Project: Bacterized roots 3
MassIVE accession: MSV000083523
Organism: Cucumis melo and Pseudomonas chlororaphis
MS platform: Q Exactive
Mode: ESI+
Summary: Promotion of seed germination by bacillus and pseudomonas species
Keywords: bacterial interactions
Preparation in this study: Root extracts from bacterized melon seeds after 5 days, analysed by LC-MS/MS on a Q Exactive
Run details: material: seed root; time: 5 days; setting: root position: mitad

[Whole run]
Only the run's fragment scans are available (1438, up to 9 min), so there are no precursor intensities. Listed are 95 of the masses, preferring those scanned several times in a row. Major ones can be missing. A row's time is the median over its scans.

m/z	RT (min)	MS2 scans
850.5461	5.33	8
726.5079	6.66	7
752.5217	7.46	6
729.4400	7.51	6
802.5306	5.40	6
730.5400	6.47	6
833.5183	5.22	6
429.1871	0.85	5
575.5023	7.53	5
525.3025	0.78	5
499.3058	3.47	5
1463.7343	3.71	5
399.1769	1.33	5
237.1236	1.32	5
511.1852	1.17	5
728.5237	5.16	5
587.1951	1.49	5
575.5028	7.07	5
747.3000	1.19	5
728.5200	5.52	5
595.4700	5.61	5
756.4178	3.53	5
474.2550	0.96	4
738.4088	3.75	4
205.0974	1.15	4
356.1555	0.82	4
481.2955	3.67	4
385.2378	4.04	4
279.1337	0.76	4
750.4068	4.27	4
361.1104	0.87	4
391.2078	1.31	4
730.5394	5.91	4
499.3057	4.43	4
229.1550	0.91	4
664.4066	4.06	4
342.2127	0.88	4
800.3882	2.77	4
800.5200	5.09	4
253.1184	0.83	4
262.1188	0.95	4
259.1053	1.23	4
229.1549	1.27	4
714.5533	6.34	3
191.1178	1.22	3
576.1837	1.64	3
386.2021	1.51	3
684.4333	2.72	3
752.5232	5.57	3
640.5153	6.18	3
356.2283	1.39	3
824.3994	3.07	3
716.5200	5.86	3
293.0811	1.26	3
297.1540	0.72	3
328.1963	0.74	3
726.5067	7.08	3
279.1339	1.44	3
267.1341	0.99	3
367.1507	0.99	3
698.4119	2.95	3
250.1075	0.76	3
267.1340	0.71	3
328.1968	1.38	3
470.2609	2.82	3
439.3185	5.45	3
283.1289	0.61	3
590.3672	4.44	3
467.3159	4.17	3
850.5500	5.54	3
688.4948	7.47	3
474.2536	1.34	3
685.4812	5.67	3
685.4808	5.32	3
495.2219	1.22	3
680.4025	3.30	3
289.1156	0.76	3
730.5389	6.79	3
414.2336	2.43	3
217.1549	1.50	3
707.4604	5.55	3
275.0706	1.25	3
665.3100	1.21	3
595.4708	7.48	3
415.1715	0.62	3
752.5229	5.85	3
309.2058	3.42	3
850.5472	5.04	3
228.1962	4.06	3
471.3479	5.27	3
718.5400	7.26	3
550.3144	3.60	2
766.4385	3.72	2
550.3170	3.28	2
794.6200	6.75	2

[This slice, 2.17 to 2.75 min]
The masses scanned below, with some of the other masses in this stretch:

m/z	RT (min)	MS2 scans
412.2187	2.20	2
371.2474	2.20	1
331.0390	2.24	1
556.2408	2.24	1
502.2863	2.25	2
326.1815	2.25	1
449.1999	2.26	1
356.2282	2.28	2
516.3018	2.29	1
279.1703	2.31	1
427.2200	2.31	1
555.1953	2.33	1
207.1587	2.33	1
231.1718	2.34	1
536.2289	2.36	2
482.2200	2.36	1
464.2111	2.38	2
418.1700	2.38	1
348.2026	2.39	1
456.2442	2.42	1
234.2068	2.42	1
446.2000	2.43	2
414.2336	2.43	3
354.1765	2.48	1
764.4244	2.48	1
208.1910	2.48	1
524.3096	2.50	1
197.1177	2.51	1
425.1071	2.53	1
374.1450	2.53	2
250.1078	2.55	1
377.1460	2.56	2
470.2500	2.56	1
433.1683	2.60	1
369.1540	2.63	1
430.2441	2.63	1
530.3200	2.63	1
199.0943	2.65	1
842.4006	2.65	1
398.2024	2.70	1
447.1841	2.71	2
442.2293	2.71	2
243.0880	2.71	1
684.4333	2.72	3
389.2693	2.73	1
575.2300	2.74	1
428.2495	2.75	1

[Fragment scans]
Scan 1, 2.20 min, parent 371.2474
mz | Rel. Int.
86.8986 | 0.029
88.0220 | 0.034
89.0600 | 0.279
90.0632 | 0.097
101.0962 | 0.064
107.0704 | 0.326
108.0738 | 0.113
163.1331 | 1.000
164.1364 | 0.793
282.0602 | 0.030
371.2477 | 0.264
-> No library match. Formula: undetermined. Low-mass fragments fit 163.1331 C8H19O3+, 107.0704 C4H11O3+, 101.0962 C6H13O+, 89.0600 C4H9O2+. Commonly read as 89.0600 (polyethylene glycol unit), though other structures fit.

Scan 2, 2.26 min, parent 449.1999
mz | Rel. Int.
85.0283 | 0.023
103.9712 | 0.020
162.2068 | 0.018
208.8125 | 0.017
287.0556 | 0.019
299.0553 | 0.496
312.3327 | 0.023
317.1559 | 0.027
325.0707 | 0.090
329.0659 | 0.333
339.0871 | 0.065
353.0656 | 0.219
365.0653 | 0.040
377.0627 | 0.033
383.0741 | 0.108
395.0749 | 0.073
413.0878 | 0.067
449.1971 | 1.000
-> Ion formula C18H34NaO11+; adduct and structure open. This ion alone may not settle the call. Some main peaks are unassigned, so the spectrum may be mixed.

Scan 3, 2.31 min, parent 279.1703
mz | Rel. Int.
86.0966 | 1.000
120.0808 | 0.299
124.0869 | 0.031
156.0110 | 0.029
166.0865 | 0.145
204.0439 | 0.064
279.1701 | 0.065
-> Assigned ions: 166.0865 C9H12NO2+, 120.0808 C8H10N+, 86.0966 C5H12N+. Tentatively H-Leu-Phe-OH, CC(C)CC(N)C(=O)NC(Cc1ccccc1)C(=O)O or a related isomer (C15H22N2O3, [M+H]+). Estimated probability 0.53.

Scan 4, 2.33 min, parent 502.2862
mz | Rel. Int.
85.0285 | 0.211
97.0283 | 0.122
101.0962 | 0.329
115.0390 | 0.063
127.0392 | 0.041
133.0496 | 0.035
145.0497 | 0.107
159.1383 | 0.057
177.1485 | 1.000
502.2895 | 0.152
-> Assigned product ions: 177.1485 C9H21O3+, 101.0962 C6H13O+. Ion C21H44NO12+, likely [M+NH4]+ of C21H40O12; structure open. Estimated probability 0.92.

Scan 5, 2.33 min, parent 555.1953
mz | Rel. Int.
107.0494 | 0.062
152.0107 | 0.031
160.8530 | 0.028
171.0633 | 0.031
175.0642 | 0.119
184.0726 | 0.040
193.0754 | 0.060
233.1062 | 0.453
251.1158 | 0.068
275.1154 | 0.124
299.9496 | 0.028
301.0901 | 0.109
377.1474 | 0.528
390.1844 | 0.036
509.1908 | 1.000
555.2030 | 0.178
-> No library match. Formula: undetermined. Losses from the precursor: CH2O2 to 509.1908. Low-mass fragments fit 107.0494 C7H7O+.

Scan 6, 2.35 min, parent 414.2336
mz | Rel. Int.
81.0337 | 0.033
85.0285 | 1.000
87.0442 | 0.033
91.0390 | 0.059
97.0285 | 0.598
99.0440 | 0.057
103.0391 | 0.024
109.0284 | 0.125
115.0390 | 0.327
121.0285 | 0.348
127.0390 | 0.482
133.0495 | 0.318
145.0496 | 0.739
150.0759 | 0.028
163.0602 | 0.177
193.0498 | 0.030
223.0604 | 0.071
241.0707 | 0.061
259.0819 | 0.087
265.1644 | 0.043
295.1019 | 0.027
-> Fragment formulas: 145.0496 C6H9O4+, 97.0285 C5H5O2+, 85.0285 C4H5O2+. Ion C17H36NO10+, likely [M+NH4]+ of C17H32O10; structure open. Estimated probability 1.00.
Possible structures for C17H32O10 [M+NH4]+ (probability):
- hexyl 6-O-pentopyranosylhexopyranoside, CCCCCCOC1OC(COC2OCC(O)C(O)C2O)C(O)C(O)C1O 0.42
- 1-Hexanol arabinosylglucoside, CCCCCCOC1OC(COC2OC(CO)C(O)C2O)C(O)C(O)C1O 0.09
- not listed 0.49

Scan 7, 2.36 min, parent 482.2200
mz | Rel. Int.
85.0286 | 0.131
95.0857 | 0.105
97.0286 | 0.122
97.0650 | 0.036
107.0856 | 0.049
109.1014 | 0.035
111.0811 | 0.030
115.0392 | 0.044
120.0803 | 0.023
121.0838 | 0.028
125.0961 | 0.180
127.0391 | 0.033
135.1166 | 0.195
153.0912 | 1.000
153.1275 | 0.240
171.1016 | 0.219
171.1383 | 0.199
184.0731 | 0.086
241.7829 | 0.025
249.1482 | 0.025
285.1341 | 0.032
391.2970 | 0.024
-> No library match. Candidate ion formulas, none certain: C27H32NO7+ 0.20. Low-mass fragments fit 171.1383 C10H19O2+, 171.1016 C9H15O3+, 153.1275 C10H17O+, 135.1166 C10H15+, 125.0961 C8H13O+.

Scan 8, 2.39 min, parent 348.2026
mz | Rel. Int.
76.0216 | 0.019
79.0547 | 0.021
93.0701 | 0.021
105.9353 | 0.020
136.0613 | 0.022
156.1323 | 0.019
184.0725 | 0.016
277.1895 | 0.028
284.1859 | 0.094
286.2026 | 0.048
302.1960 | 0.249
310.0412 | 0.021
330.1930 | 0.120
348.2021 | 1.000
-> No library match. Formula: undetermined. Losses from the precursor: H2O to 330.1930, CH2O2 to 302.1960, CH2O2 + H2O to 284.1859. Low-mass fragments fit 93.0701 C7H9+, 79.0547 C6H7+.

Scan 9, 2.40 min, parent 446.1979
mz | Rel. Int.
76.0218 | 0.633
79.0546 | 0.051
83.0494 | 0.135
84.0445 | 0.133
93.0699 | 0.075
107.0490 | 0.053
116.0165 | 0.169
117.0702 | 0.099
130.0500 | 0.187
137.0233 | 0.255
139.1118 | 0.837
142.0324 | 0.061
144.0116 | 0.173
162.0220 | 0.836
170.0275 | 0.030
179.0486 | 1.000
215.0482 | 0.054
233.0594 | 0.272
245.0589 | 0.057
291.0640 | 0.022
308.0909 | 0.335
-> Assigned product ions: 308.0909 C10H18N3O6S+, 162.0220 C5H8NO3S+, 139.1118 C9H15O+, 76.0218 C2H6NS+. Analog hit: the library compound | CC(C)=CCCC(C)=CCNC(CCC(=O)NC(CS)C(=O)NCC(=O)O)C(=O)O | [M+H]+ | delta +1.9793 | +O -CH2. 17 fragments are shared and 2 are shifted. Ion C19H32N3O7S+, neutral C19H31N3O7S. Treat the relationship as a lead only.

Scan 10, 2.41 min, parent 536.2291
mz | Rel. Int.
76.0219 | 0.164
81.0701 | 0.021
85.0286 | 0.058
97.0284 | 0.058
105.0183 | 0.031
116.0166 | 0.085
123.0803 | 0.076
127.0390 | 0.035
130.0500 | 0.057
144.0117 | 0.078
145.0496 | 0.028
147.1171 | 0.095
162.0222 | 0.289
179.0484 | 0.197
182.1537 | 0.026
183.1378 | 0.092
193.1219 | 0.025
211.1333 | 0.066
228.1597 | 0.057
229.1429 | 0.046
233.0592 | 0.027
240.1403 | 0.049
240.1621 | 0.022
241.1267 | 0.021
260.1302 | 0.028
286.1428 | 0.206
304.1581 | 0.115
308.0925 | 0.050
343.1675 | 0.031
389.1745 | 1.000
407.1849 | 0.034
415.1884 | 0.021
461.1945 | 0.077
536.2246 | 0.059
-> Fragment formulas: 389.1745 C17H29N2O6S+, 162.0222 C5H8NO3S+, 76.0219 C2H6NS+. Ion C22H38N3O10S+, likely [M+H]+ of C22H37N3O10S; structure open. Estimated probability 0.96.

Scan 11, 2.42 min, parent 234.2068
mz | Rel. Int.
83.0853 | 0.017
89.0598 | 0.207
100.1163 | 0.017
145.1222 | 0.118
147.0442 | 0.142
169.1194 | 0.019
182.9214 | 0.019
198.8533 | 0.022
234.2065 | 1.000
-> Assigned product ions: 145.1222 C8H17O2+, 83.0853 C6H11+. Tentative composition C12H28NO3+. Estimated probability 0.72.

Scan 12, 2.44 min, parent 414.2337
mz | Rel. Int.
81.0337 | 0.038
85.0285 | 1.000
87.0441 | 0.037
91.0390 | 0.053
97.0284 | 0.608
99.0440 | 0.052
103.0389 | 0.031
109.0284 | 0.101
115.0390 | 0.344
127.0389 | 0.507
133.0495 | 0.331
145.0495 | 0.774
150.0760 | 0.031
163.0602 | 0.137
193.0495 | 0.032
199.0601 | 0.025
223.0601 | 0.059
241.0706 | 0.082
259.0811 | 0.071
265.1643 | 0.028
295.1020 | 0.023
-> Fragment formulas: 145.0495 C6H9O4+, 97.0284 C5H5O2+, 85.0285 C4H5O2+. Ion C17H36NO10+, likely [M+NH4]+ of C17H32O10; structure open. Estimated probability 1.00. Likely class: Fatty Acyls.
Possible structures for C17H32O10 [M+NH4]+ (probability):
- hexyl 6-O-pentopyranosylhexopyranoside, CCCCCCOC1OC(COC2OCC(O)C(O)C2O)C(O)C(O)C1O 0.42
- 1-Hexanol arabinosylglucoside, CCCCCCOC1OC(COC2OC(CO)C(O)C2O)C(O)C(O)C1O 0.09
- not listed 0.49

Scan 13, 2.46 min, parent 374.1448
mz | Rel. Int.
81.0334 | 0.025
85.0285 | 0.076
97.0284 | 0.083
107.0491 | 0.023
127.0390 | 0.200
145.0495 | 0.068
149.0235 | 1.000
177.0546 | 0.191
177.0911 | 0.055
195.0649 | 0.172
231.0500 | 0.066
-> Ion C16H24NO9+, likely [M+NH4]+ of C16H20O9; structure open. Estimated probability 0.95. Likely class: Organooxygen compounds.
Possible structures for C16H20O9 [M+NH4]+ (probability):
- CCOC(=O)c1ccccc1C(=O)OC1OC(CO)C(O)C(O)C1O (in silico) 0.17
- not listed 0.83

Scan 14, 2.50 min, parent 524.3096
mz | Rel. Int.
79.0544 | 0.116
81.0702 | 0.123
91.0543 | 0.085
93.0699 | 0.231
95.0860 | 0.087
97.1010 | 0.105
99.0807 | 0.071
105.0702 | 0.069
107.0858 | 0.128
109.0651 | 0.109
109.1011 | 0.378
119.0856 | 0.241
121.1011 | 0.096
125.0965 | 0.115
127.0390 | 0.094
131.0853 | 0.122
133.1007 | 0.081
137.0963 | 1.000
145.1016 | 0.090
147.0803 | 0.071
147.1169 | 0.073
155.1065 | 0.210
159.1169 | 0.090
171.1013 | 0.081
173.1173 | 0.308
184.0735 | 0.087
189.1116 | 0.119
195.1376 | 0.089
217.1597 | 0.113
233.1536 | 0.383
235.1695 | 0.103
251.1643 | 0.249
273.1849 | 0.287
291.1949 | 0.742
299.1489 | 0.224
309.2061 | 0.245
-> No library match. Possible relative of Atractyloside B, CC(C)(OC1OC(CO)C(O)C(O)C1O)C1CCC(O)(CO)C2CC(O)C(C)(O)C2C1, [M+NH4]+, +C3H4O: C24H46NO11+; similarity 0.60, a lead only. Formula: undetermined. Low-mass fragments fit 173.1173 C9H17O3+, 137.0963 C9H13O+, 119.0856 C9H11+, 109.1011 C8H13+, 93.0699 C7H9+.

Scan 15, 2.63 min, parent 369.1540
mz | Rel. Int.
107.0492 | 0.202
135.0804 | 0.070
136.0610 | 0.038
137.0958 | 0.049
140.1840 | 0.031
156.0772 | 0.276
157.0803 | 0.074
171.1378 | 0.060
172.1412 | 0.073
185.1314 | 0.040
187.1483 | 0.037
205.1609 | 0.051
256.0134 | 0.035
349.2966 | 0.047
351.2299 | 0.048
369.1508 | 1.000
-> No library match. Formula: undetermined. Low-mass fragments fit 135.0804 C9H11O+, 107.0492 C7H7O+.

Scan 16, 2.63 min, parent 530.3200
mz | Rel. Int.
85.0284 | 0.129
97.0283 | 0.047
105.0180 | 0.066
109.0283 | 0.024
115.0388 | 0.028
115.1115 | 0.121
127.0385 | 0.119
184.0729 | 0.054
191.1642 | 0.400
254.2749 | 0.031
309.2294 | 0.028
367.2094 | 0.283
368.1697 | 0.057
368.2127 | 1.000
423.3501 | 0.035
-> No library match. Candidate ion formulas, none certain: C27H45N3NaO6+ 0.15. Low-mass fragments fit 105.0180 C3H5O4+, 85.0284 C4H5O2+.

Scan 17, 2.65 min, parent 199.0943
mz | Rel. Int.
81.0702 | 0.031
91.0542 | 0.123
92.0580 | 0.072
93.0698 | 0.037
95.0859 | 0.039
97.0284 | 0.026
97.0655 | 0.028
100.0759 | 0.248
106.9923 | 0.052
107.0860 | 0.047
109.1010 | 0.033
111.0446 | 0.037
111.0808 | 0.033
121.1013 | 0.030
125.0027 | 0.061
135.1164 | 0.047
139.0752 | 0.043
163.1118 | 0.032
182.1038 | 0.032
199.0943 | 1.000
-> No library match. Formula: undetermined. Low-mass fragments fit 109.1010 C8H13+.

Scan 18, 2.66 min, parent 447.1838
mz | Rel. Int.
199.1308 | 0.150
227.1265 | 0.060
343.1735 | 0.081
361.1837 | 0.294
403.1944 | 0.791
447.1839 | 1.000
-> Peaks explained: 403.1944 C17H32NaO9+, 361.1837 C15H30NaO8+. Ion C18H32NaO11+, likely [M+Na]+ of C18H32O11; structure open. Estimated probability 0.95.

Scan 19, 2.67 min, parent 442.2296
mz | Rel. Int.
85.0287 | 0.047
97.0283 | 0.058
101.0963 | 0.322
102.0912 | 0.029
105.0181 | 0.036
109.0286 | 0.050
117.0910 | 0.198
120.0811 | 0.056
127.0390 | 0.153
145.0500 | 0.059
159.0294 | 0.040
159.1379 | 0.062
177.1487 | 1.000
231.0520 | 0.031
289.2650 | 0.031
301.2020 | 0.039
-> Elutes with scan 18, and together they fit one molecule, C18H32O11, as [M+Na]+ there and [M+NH4]+ here. That would make the ion C18H36NO11+.

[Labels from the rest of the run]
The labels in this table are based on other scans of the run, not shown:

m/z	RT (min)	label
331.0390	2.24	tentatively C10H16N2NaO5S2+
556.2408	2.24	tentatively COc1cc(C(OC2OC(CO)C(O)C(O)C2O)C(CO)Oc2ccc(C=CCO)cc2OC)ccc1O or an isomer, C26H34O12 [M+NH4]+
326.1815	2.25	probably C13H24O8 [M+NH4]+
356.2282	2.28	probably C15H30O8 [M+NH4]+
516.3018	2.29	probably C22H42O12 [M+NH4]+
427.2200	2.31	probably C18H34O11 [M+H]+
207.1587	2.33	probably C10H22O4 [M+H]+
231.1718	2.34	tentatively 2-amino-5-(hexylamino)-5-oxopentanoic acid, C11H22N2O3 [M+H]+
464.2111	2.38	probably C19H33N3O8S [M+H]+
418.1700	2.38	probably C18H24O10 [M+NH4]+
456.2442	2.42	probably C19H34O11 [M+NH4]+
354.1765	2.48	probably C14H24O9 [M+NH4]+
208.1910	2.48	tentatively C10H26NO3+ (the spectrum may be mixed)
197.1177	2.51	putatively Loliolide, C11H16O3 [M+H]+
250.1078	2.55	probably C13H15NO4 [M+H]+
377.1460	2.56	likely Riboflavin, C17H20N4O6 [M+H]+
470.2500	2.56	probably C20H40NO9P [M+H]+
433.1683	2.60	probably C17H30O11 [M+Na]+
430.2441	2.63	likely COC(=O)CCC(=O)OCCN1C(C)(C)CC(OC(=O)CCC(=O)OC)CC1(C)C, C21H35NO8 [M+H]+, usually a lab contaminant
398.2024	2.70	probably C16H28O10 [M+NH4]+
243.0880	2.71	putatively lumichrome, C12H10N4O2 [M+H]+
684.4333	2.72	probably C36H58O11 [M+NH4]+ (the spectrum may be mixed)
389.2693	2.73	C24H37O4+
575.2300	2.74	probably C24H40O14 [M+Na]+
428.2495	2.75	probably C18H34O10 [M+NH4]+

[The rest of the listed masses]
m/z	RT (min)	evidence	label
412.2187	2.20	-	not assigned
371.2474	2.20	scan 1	not assigned
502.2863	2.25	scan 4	probably C21H40O12 [M+NH4]+
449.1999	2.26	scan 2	probably C18H34NaO11+ (the spectrum may be mixed)
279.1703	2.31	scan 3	tentatively H-Leu-Phe-OH or an isomer, C15H22N2O3 [M+H]+
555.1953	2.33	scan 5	not assigned
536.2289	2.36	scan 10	probably C22H37N3O10S [M+H]+
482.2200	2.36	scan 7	not assigned
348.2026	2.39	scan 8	not assigned
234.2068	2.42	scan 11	tentatively C12H28NO3+
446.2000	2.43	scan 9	probably C19H31N3O7S [M+H]+
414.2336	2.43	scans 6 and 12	probably C17H32O10 [M+NH4]+
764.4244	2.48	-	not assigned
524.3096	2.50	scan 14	not assigned
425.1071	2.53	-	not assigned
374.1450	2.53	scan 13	probably C16H20O9 [M+NH4]+
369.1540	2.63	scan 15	not assigned
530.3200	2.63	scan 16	not assigned
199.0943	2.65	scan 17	not assigned
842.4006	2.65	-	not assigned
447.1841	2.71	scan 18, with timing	probably [M+Na]+ of the molecule that gives 442.2293 (C18H32O11)
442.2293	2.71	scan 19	probably C18H32O11 [M+NH4]+

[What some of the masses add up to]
- At 2.71 min, 2 masses probably come from one molecule, C18H32O11: 442.2293 [M+NH4]+ and 447.1841 [M+Na]+.